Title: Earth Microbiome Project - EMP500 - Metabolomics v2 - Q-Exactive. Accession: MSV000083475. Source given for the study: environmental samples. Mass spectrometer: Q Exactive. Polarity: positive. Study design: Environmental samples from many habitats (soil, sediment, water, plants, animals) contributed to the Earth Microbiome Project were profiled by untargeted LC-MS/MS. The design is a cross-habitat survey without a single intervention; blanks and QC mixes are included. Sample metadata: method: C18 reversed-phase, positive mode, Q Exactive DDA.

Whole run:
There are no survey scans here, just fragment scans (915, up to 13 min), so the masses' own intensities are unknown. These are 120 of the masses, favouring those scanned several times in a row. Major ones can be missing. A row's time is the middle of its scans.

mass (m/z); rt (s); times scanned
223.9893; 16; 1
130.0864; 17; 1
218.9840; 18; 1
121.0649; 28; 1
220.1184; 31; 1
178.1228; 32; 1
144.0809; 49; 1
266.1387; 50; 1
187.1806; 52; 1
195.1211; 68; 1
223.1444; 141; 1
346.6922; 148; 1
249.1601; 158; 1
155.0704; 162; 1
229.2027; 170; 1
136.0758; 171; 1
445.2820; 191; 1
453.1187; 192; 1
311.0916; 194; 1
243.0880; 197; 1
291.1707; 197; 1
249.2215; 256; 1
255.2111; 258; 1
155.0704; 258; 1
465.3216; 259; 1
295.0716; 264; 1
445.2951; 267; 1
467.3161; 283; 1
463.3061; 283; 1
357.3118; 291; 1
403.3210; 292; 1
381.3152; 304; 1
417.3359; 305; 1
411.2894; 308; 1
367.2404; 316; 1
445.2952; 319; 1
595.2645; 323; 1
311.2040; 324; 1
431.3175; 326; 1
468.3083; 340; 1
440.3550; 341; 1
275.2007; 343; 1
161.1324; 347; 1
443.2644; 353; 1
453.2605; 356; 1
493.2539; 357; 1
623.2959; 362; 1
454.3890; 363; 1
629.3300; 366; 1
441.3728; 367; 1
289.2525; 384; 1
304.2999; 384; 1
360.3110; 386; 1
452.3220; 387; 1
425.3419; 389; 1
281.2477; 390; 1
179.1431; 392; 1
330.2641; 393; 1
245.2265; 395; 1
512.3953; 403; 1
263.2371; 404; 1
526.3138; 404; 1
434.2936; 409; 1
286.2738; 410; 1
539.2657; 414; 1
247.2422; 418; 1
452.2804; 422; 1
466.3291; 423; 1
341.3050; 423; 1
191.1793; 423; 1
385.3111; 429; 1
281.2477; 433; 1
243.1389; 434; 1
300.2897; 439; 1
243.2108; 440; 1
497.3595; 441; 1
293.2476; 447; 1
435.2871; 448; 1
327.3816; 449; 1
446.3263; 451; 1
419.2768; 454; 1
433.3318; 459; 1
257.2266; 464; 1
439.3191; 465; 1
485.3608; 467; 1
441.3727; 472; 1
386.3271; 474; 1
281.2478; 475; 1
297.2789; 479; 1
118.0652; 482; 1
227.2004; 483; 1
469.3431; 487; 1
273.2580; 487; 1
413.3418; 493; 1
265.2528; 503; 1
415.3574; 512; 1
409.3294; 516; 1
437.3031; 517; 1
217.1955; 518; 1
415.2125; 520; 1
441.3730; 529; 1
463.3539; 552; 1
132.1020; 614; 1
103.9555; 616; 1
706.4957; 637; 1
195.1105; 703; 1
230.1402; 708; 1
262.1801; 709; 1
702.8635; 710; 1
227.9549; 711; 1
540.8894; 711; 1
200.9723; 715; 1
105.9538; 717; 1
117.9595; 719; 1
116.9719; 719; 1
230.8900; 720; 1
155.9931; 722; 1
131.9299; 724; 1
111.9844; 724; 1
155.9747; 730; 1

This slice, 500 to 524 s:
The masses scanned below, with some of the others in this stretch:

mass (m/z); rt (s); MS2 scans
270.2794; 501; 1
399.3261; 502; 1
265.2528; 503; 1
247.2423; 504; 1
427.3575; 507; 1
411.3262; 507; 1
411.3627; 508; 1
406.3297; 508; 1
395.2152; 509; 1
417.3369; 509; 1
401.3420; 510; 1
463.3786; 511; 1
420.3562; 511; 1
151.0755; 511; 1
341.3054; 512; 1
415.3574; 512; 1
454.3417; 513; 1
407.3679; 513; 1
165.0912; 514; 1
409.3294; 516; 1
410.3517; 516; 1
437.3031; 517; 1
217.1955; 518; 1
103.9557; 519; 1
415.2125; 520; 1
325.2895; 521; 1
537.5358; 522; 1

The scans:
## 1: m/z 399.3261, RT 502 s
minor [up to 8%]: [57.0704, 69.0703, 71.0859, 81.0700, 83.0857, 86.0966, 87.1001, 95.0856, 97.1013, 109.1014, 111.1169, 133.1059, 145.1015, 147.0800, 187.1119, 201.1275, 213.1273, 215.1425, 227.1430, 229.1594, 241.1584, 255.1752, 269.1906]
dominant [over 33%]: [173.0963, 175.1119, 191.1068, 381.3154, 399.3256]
Likely formula C27H42O2 ([M+H]+, ion C27H43O2+). Confidence 0.90. Class: Steroids and steroid derivatives.
Chance of each structure for C27H42O2 [M+H]+:
  CC(C)CCCC(C)C1CCC2C3=C(CCC21C)C1(C)CCC(O)CC1=CC3=O, p=44%
  CC1=C(C=CC2=CCCC3(C)C2CCC3C(C)CCCC(C)C)CC(O)CC1=O, p=6%
  something else, p=50%
Peaks:
  69.0703 C5H9+
  83.0857 C6H11+
  95.0856 C7H11+
  97.1013 C7H13+
  109.1014 C8H13+
  173.0963 C12H13O+
  175.1119 C12H15O+
  187.1119 C13H15O+
  191.1068 C12H15O2+
  201.1275 C14H17O+
  213.1273 C15H17O+
  215.1425 C15H19O+
  227.1430 C16H19O+
  229.1594 C16H21O+
  241.1584 C17H21O+
  381.3154 C27H41O+
  399.3256 precursor

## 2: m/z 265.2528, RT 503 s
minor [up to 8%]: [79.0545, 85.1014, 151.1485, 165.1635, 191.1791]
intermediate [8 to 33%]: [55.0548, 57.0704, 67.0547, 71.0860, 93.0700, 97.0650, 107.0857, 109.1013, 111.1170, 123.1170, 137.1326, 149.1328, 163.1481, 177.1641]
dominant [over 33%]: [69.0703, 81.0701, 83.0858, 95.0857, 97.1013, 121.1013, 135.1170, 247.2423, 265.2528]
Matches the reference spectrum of FA 18:1: C18H34O2, ion [M+H-H2O]+. The chain is known only by its carbons and double bonds. Belongs to fatty acid.
Peaks:
  55.0548 C4H7+
  57.0704 C4H9+
  67.0547 C5H7+
  69.0703 C5H9+
  71.0860 C5H11+
  79.0545 C6H7+
  81.0701 C6H9+
  83.0858 C6H11+
  85.1014 C6H13+
  93.0700 C7H9+
  95.0857 C7H11+
  97.0650 C6H9O+
  97.1013 C7H13+
  107.0857 C8H11+
  109.1013 C8H13+
  111.1170 C8H15+
  123.1170 C9H15+
  135.1170 C10H15+
  137.1326 C10H17+
  149.1328 C11H17+
  151.1485 C11H19+
  163.1481 C12H19+
  165.1635 C12H21+
  177.1641 C13H21+
  191.1791 C14H23+
  247.2423 C18H31+
  265.2528 precursor

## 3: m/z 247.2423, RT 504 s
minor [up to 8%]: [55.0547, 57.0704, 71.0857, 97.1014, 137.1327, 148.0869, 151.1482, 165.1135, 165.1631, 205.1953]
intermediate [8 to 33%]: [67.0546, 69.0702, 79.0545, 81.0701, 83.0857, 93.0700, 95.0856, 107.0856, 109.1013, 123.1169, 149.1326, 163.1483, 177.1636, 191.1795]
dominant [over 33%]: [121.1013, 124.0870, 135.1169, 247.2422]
Elutes with scan 2, and together they fit one molecule, C18H34O2, as [M+H-H2O]+ there and [M+H-2H2O]+ here. That would make the ion C18H31+.
Chance of each structure:
  octadeca-7,9,12-trien-6-ol, CCCCCC=CCC=CC=CC(O)CCCCC as [M+H-H2O]+, p=16%
  octadeca-9,12,15-trien-8-ol, CCC=CCC=CCC=CC(O)CCCCCCC as [M+H-H2O]+, p=8%
  octadeca-3,6,9,12-tetraene, CCC=CCC=CCC=CCC=CCCCCC as [M+H]+, p=6%
  something else, p=70%
Peaks:
  55.0547 C4H7+
  57.0704 C4H9+
  67.0546 C5H7+
  69.0702 C5H9+
  79.0545 C6H7+
  81.0701 C6H9+
  83.0857 C6H11+
  93.0700 C7H9+
  95.0856 C7H11+
  97.1014 C7H13+
  107.0856 C8H11+
  109.1013 C8H13+
  123.1169 C9H15+
  135.1169 C10H15+
  137.1327 C10H17+
  149.1326 C11H17+
  163.1483 C12H19+
  165.1631 C12H21+
  177.1636 C13H21+
  191.1795 C14H23+
  247.2422 precursor

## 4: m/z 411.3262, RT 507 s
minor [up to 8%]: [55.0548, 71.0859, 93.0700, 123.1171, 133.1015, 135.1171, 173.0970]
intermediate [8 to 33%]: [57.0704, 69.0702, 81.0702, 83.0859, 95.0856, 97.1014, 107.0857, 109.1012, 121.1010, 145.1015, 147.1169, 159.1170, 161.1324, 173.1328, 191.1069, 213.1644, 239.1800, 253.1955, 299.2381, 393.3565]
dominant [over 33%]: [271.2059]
Best ion formula, uncertain: C28H43O2+. Confidence 0.89. Class: Steroids and steroid derivatives.
Peaks:
  55.0548 C4H7+
  57.0704 C4H9+
  69.0702 C5H9+
  71.0859 C5H11+
  81.0702 C6H9+
  83.0859 C6H11+
  93.0700 C7H9+
  95.0856 C7H11+
  97.1014 C7H13+
  107.0857 C8H11+
  109.1012 C8H13+
  123.1171 C9H15+
  133.1015 C10H13+
  135.1171 C10H15+
  145.1015 C11H13+
  147.1169 C11H15+
  159.1170 C12H15+
  161.1324 C12H17+
  173.0970 C12H13O+
  173.1328 C13H17+
  191.1069 C12H15O2+
  213.1644 C16H21+
  239.1800 C18H23+
  253.1955 C19H25+
  271.2059 C19H27O+
  299.2381 C21H31O+

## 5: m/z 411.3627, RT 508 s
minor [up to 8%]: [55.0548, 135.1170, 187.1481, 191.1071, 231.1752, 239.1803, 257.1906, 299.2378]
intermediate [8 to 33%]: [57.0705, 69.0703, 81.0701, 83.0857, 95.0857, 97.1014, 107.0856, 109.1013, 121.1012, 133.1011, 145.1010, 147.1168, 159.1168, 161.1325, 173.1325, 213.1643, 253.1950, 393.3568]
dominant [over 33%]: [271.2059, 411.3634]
Ion formula C29H47O+; adduct and structure open. Confidence 0.99. Class: Steroids and steroid derivatives.
Peaks:
  55.0548 C4H7+
  57.0705 C4H9+
  69.0703 C5H9+
  81.0701 C6H9+
  83.0857 C6H11+
  95.0857 C7H11+
  97.1014 C7H13+
  107.0856 C8H11+
  109.1013 C8H13+
  133.1011 C10H13+
  135.1170 C10H15+
  145.1010 C11H13+
  147.1168 C11H15+
  159.1168 C12H15+
  161.1325 C12H17+
  173.1325 C13H17+
  187.1481 C14H19+
  213.1643 C16H21+
  231.1752 C16H23O+
  239.1803 C18H23+
  253.1950 C19H25+
  257.1906 C18H25O+
  271.2059 C19H27O+
  299.2378 C21H31O+
  411.3634 precursor

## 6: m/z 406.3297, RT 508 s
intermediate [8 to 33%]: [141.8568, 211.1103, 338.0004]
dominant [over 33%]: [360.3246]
Likely formula C23H45NO3 ([M+Na]+, ion C23H45NNaO3+). Confidence 0.72.
Chance of each structure for C23H45NO3 [M+Na]+:
  Serinolamide A, CCCCCCCCCCCCCC=CCCC(=O)N(C)C(CO)COC, p=26%
  11-(dodecanoylamino)undecanoic acid, CCCCCCCCCCCC(=O)NCCCCCCCCCCC(=O)O, p=4%
  something else, p=70%
Peaks:
  360.3246 C22H43NNaO+

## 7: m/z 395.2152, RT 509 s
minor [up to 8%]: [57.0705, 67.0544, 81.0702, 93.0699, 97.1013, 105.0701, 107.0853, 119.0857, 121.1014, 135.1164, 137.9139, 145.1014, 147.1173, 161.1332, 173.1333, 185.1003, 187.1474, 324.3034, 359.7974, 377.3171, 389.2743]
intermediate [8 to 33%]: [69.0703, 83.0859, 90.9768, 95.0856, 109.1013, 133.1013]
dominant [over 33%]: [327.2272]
By mass alone: 147.1173 C11H15+, 133.1013 C10H13+, 109.1013 C8H13+, 97.1013 C7H13+, 95.0856 C7H11+, 83.0859 C6H11+, 81.0702 C6H9+, 69.0703 C5H9+.

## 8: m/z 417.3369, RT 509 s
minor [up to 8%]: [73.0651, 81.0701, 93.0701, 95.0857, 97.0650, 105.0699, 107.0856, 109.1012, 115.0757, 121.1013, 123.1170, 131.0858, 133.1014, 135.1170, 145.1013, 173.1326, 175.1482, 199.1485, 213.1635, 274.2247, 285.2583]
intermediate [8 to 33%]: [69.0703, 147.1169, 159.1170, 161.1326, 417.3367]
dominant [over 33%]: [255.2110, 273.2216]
[M+H]+ of Tigogenin (C27H44O3); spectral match. CC1CCC2(OC1)OC1CC3C4CCC5CC(O)CCC5(C)C4CCC3(C)C1C2C Stereochemistry is not determined. Compound class: Lipids and lipid-like molecules > Prenol lipids.
Peaks:
  69.0703 C5H9+
  81.0701 C6H9+
  95.0857 C7H11+
  97.0650 C6H9O+
  105.0699 C8H9+
  109.1012 C8H13+
  115.0757 C6H11O2+
  131.0858 C10H11+
  133.1014 C10H13+
  135.1170 C10H15+
  145.1013 C11H13+
  147.1169 C11H15+
  159.1170 C12H15+
  161.1326 C12H17+
  173.1326 C13H17+
  255.2110 C19H27+
  273.2216 C19H29O+
  285.2583 C21H33+
  417.3367 precursor

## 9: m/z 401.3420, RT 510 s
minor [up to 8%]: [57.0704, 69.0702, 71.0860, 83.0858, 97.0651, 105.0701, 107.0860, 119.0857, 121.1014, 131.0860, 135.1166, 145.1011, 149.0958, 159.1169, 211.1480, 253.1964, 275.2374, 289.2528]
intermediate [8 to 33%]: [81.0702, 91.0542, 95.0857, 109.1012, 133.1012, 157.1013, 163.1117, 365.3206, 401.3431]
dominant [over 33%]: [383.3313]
Ion formula C27H45O2+; adduct and structure open. Confidence 1.00. Class: Steroids and steroid derivatives.
Peaks:
  57.0704 C4H9+
  69.0702 C5H9+
  71.0860 C5H11+
  81.0702 C6H9+
  83.0858 C6H11+
  91.0542 C7H7+
  95.0857 C7H11+
  97.0651 C6H9O+
  105.0701 C8H9+
  107.0860 C8H11+
  109.1012 C8H13+
  119.0857 C9H11+
  131.0860 C10H11+
  133.1012 C10H13+
  135.1166 C10H15+
  145.1011 C11H13+
  149.0958 C10H13O+
  157.1013 C12H13+
  159.1169 C12H15+
  163.1117 C11H15O+
  211.1480 C16H19+
  275.2374 C19H31O+
  289.2528 C20H33O+
  365.3206 C27H41+
  383.3313 C27H43O+
  401.3431 precursor

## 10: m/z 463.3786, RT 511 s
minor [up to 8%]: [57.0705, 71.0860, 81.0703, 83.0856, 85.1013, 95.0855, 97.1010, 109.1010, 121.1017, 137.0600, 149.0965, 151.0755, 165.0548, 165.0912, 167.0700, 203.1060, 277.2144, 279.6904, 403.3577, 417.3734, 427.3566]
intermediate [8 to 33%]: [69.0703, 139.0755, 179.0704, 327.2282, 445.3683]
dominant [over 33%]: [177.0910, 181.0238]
Best ion formula, uncertain: C29H51O4+. Much of the strong signal is not assigned to this ion.

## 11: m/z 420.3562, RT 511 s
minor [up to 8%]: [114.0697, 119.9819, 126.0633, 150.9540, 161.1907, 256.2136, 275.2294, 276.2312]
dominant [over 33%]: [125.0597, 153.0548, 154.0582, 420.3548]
Best ion formula, uncertain: C27H47O3+. Confidence 0.82. Class: Prenol lipids. What was isolated is the M+1 isotope of that ion.

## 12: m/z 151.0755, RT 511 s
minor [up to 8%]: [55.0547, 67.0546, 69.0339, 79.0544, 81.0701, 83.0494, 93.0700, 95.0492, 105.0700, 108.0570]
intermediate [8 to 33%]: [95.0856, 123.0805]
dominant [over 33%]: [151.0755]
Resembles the [M+H]+ spectrum of 4-Methylcatechol (Cc1ccc(O)c(O)c1, m/z 125.0597); the precursor differs by +C2H2. 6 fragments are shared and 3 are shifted. Likely C9H10O2, observed as [M+H]+. Suggests C2H2 more (two carbons and a double bond).
Peaks:
  55.0547 C4H7+
  67.0546 C5H7+
  69.0339 C4H5O+
  79.0544 C6H7+
  81.0701 C6H9+
  83.0494 C5H7O+
  93.0700 C7H9+
  95.0492 C6H7O+
  95.0856 C7H11+
  105.0700 C8H9+
  123.0805 C8H11O+
  151.0755 precursor

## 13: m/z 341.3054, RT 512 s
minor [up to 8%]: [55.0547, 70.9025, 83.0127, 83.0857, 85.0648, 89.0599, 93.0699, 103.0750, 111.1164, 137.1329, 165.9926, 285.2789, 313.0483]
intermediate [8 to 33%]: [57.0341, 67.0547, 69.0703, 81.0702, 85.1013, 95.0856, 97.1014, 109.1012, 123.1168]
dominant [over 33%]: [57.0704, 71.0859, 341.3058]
Ion formula C21H41O3+; adduct and structure open. Confidence 1.00. Class: Glycerolipids.
Peaks:
  55.0547 C4H7+
  57.0341 C3H5O+
  57.0704 C4H9+
  67.0547 C5H7+
  69.0703 C5H9+
  71.0859 C5H11+
  81.0702 C6H9+
  83.0127 C4H3O2+
  83.0857 C6H11+
  85.0648 C5H9O+
  85.1013 C6H13+
  93.0699 C7H9+
  95.0856 C7H11+
  97.1014 C7H13+
  103.0750 C5H11O2+
  109.1012 C8H13+
  111.1164 C8H15+
  123.1168 C9H15+
  137.1329 C10H17+
  285.2789 C18H37O2+
  341.3058 precursor

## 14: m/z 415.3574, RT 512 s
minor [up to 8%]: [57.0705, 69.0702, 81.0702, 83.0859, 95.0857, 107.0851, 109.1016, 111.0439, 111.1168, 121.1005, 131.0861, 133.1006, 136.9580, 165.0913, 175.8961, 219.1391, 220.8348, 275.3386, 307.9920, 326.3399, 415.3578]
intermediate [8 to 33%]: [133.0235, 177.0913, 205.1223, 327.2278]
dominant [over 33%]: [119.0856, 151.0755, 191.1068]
Ion formula C28H47O2+; adduct and structure open. Confidence 0.98.
Chance of each structure for C28H46O2 [M+H]+:
  CC(C)=CCCC(C)CCCC(C)CCCC1(C)CCc2cc(O)c(C)c(C)c2O1, p=10%
  CC(=CCCC(C)CCCC1(C)CCc2c(C)c(O)cc(C)c2O1)CCCC(C)C, p=8%
  CC(=CCC1=CC(=O)C(C)=C(C)C1=O)CCCC(C)CCCC(C)CCCC(C)C, p=7%
  something else, p=75%
Peaks:
  69.0702 C5H9+
  119.0856 C9H11+
  151.0755 C9H11O2+
  177.0913 C11H13O2+
  191.1068 C12H15O2+
  205.1223 C13H17O2+
  415.3578 precursor

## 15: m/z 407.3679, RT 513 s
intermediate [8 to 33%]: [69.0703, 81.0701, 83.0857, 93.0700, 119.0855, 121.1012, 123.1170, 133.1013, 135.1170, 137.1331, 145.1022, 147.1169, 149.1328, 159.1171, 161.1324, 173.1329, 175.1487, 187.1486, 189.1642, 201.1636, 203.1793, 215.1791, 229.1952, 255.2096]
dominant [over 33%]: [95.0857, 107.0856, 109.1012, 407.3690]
Ion formula C30H47+; adduct and structure open. Confidence 0.97.
Peaks:
  69.0703 C5H9+
  81.0701 C6H9+
  83.0857 C6H11+
  93.0700 C7H9+
  95.0857 C7H11+
  107.0856 C8H11+
  109.1012 C8H13+
  119.0855 C9H11+
  123.1170 C9H15+
  133.1013 C10H13+
  135.1170 C10H15+
  137.1331 C10H17+
  145.1022 C11H13+
  147.1169 C11H15+
  149.1328 C11H17+
  159.1171 C12H15+
  161.1324 C12H17+
  173.1329 C13H17+
  175.1487 C13H19+
  187.1486 C14H19+
  189.1642 C14H21+
  201.1636 C15H21+
  203.1793 C15H23+
  215.1791 C16H23+
  229.1952 C17H25+
  407.3690 precursor

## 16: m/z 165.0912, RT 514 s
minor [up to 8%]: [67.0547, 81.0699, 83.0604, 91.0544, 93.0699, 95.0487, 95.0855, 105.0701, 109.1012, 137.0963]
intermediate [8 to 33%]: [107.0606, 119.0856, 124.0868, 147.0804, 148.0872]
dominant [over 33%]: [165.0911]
Ion formula C10H13O2+; adduct and structure open. Confidence 0.96.
Peaks:
  67.0547 C5H7+
  81.0699 C6H9+
  91.0544 C7H7+
  93.0699 C7H9+
  95.0487 C6H7O+
  95.0855 C7H11+
  105.0701 C8H9+
  109.1012 C8H13+
  119.0856 C9H11+
  137.0963 C9H13O+
  147.0804 C10H11O+
  165.0911 precursor

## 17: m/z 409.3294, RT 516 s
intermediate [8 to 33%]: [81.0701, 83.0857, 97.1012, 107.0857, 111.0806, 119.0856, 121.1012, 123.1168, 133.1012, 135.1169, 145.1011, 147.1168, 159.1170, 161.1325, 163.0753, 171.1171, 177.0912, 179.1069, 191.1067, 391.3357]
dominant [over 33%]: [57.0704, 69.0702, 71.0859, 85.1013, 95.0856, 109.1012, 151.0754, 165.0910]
By mass alone: 171.1171 C13H15+, 161.1325 C12H17+, 159.1170 C12H15+, 147.1168 C11H15+, 145.1011 C11H13+, 135.1169 C10H15+, 133.1012 C10H13+, 123.1168 C9H15+, 119.0856 C9H11+, 111.0806 C7H11O+, 109.1012 C8H13+, 107.0857 C8H11+, 97.1012 C7H13+, 95.0856 C7H11+, 85.1013 C6H13+, 83.0857 C6H11+, 81.0701 C6H9+, 71.0859 C5H11+, 69.0702 C5H9+, 57.0704 C4H9+. Formula candidates: C23H46NaO4+, score 0.10.

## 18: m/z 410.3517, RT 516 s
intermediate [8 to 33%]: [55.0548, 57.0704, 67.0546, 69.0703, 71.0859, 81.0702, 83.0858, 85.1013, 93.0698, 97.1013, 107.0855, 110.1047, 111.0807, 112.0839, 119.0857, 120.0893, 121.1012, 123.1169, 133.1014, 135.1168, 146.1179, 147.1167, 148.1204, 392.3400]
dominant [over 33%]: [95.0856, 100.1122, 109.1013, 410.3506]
Precursor loses H2O to 392.3400. By mass alone: 147.1167 C11H15+, 146.1179 C7H16NO2+, 135.1168 C10H15+, 133.1014 C10H13+, 123.1169 C9H15+, 119.0857 C9H11+, 111.0807 C7H11O+, 109.1013 C8H13+, 107.0855 C8H11+, 100.1122 C6H14N+, 97.1013 C7H13+, 95.0856 C7H11+, 93.0698 C7H9+, 85.1013 C6H13+, 83.0858 C6H11+, 81.0702 C6H9+, 71.0859 C5H11+, 69.0703 C5H9+, 67.0546 C5H7+, 57.0704 C4H9+.

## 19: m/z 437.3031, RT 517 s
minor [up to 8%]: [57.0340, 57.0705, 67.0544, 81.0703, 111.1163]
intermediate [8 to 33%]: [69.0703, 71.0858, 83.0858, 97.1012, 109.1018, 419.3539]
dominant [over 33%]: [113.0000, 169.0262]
Likely formula C22H45O6P ([M+H]+, ion C22H46O6P+). Confidence 0.74.
Chance of each structure for C22H45O6P [M+H]+:
  CCCCCCCCC=CCCCCCCCCOCC(O)COP(=O)(O)OC (in silico), p=14%
  CCCCCCCCCCCCCCCCCC1OCC(COP(=O)(O)OC)O1 (in silico), p=3%
  something else, p=83%
Peaks:
  57.0340 C3H5O+
  57.0705 C4H9+
  67.0544 C5H7+
  69.0703 C5H9+
  71.0858 C5H11+
  81.0703 C6H9+
  83.0858 C6H11+
  97.1012 C7H13+
  109.1018 C8H13+
  111.1163 C8H15+
  113.0000 CH6O4P+
  169.0262 C4H10O5P+

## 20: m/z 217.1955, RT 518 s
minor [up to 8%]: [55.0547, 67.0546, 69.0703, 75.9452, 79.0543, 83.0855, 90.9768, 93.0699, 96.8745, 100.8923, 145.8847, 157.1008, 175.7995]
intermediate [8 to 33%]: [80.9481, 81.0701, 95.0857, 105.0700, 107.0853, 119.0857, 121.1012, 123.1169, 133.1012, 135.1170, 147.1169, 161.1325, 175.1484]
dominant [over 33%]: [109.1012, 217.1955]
Ion formula C16H25+; adduct and structure open. Confidence 1.00.
Peaks:
  55.0547 C4H7+
  67.0546 C5H7+
  69.0703 C5H9+
  79.0543 C6H7+
  81.0701 C6H9+
  83.0855 C6H11+
  93.0699 C7H9+
  95.0857 C7H11+
  105.0700 C8H9+
  107.0853 C8H11+
  109.1012 C8H13+
  119.0857 C9H11+
  123.1169 C9H15+
  133.1012 C10H13+
  135.1170 C10H15+
  147.1169 C11H15+
  161.1325 C12H17+
  175.1484 C13H19+
  217.1955 precursor

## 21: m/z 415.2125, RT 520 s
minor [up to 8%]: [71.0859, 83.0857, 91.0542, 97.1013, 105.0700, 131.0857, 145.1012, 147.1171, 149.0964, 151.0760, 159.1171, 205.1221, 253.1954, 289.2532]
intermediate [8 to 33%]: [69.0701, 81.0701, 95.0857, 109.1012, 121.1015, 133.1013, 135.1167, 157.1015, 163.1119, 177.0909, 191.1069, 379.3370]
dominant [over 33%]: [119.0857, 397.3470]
Best ion formula, uncertain: C24H31O6+. A better scan would help confirm this. Confidence 0.74.
Peaks:
  69.0701 C5H9+
  71.0859 C5H11+
  81.0701 C6H9+
  83.0857 C6H11+
  91.0542 C7H7+
  95.0857 C7H11+
  97.1013 C7H13+
  105.0700 C8H9+
  109.1012 C8H13+
  119.0857 C9H11+
  131.0857 C10H11+
  133.1013 C10H13+
  135.1167 C10H15+
  145.1012 C11H13+
  147.1171 C11H15+
  149.0964 C10H13O+
  151.0760 C9H11O2+
  157.1015 C12H13+
  159.1171 C12H15+
  163.1119 C11H15O+
  177.0909 C11H13O2+
  191.1069 C12H15O2+
  205.1221 C13H17O2+
  253.1954 C19H25+

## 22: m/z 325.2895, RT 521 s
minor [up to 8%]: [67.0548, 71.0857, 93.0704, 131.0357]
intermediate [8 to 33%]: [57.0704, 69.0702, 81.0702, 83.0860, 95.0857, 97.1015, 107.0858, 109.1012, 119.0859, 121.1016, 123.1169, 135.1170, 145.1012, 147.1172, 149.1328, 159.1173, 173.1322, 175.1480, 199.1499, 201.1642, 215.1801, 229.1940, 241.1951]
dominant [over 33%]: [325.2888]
Ion formula C24H37+; adduct and structure open. Confidence 0.94.
Peaks:
  57.0704 C4H9+
  67.0548 C5H7+
  69.0702 C5H9+
  71.0857 C5H11+
  81.0702 C6H9+
  83.0860 C6H11+
  93.0704 C7H9+
  95.0857 C7H11+
  97.1015 C7H13+
  107.0858 C8H11+
  109.1012 C8H13+
  119.0859 C9H11+
  123.1169 C9H15+
  135.1170 C10H15+
  145.1012 C11H13+
  147.1172 C11H15+
  149.1328 C11H17+
  159.1173 C12H15+
  173.1322 C13H17+
  175.1480 C13H19+
  201.1642 C15H21+
  215.1801 C16H23+
  241.1951 C18H25+
  325.2888 precursor

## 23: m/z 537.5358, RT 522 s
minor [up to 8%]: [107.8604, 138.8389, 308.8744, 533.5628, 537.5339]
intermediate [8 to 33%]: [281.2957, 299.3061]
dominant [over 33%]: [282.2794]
Likely N-[2-(hexadecanoylamino)ethyl]hexadecanamide, CCCCCCCCCCCCCCCC(=O)NCCNC(=O)CCCCCCCCCCCCCCC or a close isomer (C34H68N2O2, [M+H]+). Confidence 0.73. Class: Fatty Acyls.
Peaks:
  281.2957 C18H37N2+
  282.2794 C18H36NO+
  299.3061 C18H39N2O+
  537.5339 precursor

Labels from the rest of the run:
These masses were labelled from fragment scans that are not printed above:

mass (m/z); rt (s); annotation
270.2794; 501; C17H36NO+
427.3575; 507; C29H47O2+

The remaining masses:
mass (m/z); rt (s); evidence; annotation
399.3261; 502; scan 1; probably C27H42O2 [M+H]+
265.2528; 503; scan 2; putatively FA 18:1, C18H34O2 [M+H-H2O]+
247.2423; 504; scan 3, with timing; probably [M+H-2H2O]+ of the molecule that gives 265.2528 (putatively FA 18:1)
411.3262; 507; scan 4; tentatively C28H43O2+
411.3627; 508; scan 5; C29H47O+
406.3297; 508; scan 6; probably C23H45NO3 [M+Na]+
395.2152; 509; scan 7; unassigned
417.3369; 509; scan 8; putatively Tigogenin, C27H44O3 [M+H]+
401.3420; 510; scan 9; C27H45O2+
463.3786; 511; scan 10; tentatively C29H51O4+ (the spectrum may be mixed)
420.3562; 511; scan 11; perhaps an isotope peak of C27H47O3+
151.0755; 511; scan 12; probably C9H10O2 [M+H]+
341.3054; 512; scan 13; C21H41O3+
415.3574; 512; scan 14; C28H47O2+
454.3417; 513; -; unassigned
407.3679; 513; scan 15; C30H47+
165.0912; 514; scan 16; C10H13O2+
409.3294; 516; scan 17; unassigned
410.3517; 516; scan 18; unassigned
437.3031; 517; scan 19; probably C22H45O6P [M+H]+
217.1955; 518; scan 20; C16H25+
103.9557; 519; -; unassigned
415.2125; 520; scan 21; tentatively C24H31O6+
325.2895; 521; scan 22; C24H37+
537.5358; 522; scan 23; likely N-[2-(hexadecanoylamino)ethyl]hexadecanamide or an isomer, C34H68N2O2 [M+H]+, usually a lab contaminant

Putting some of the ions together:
- At 503 s, 2 masses probably come from one molecule, putatively FA 18:1 (C18H34O2): 265.2528 [M+H-H2O]+ and 247.2423 [M+H-2H2O]+.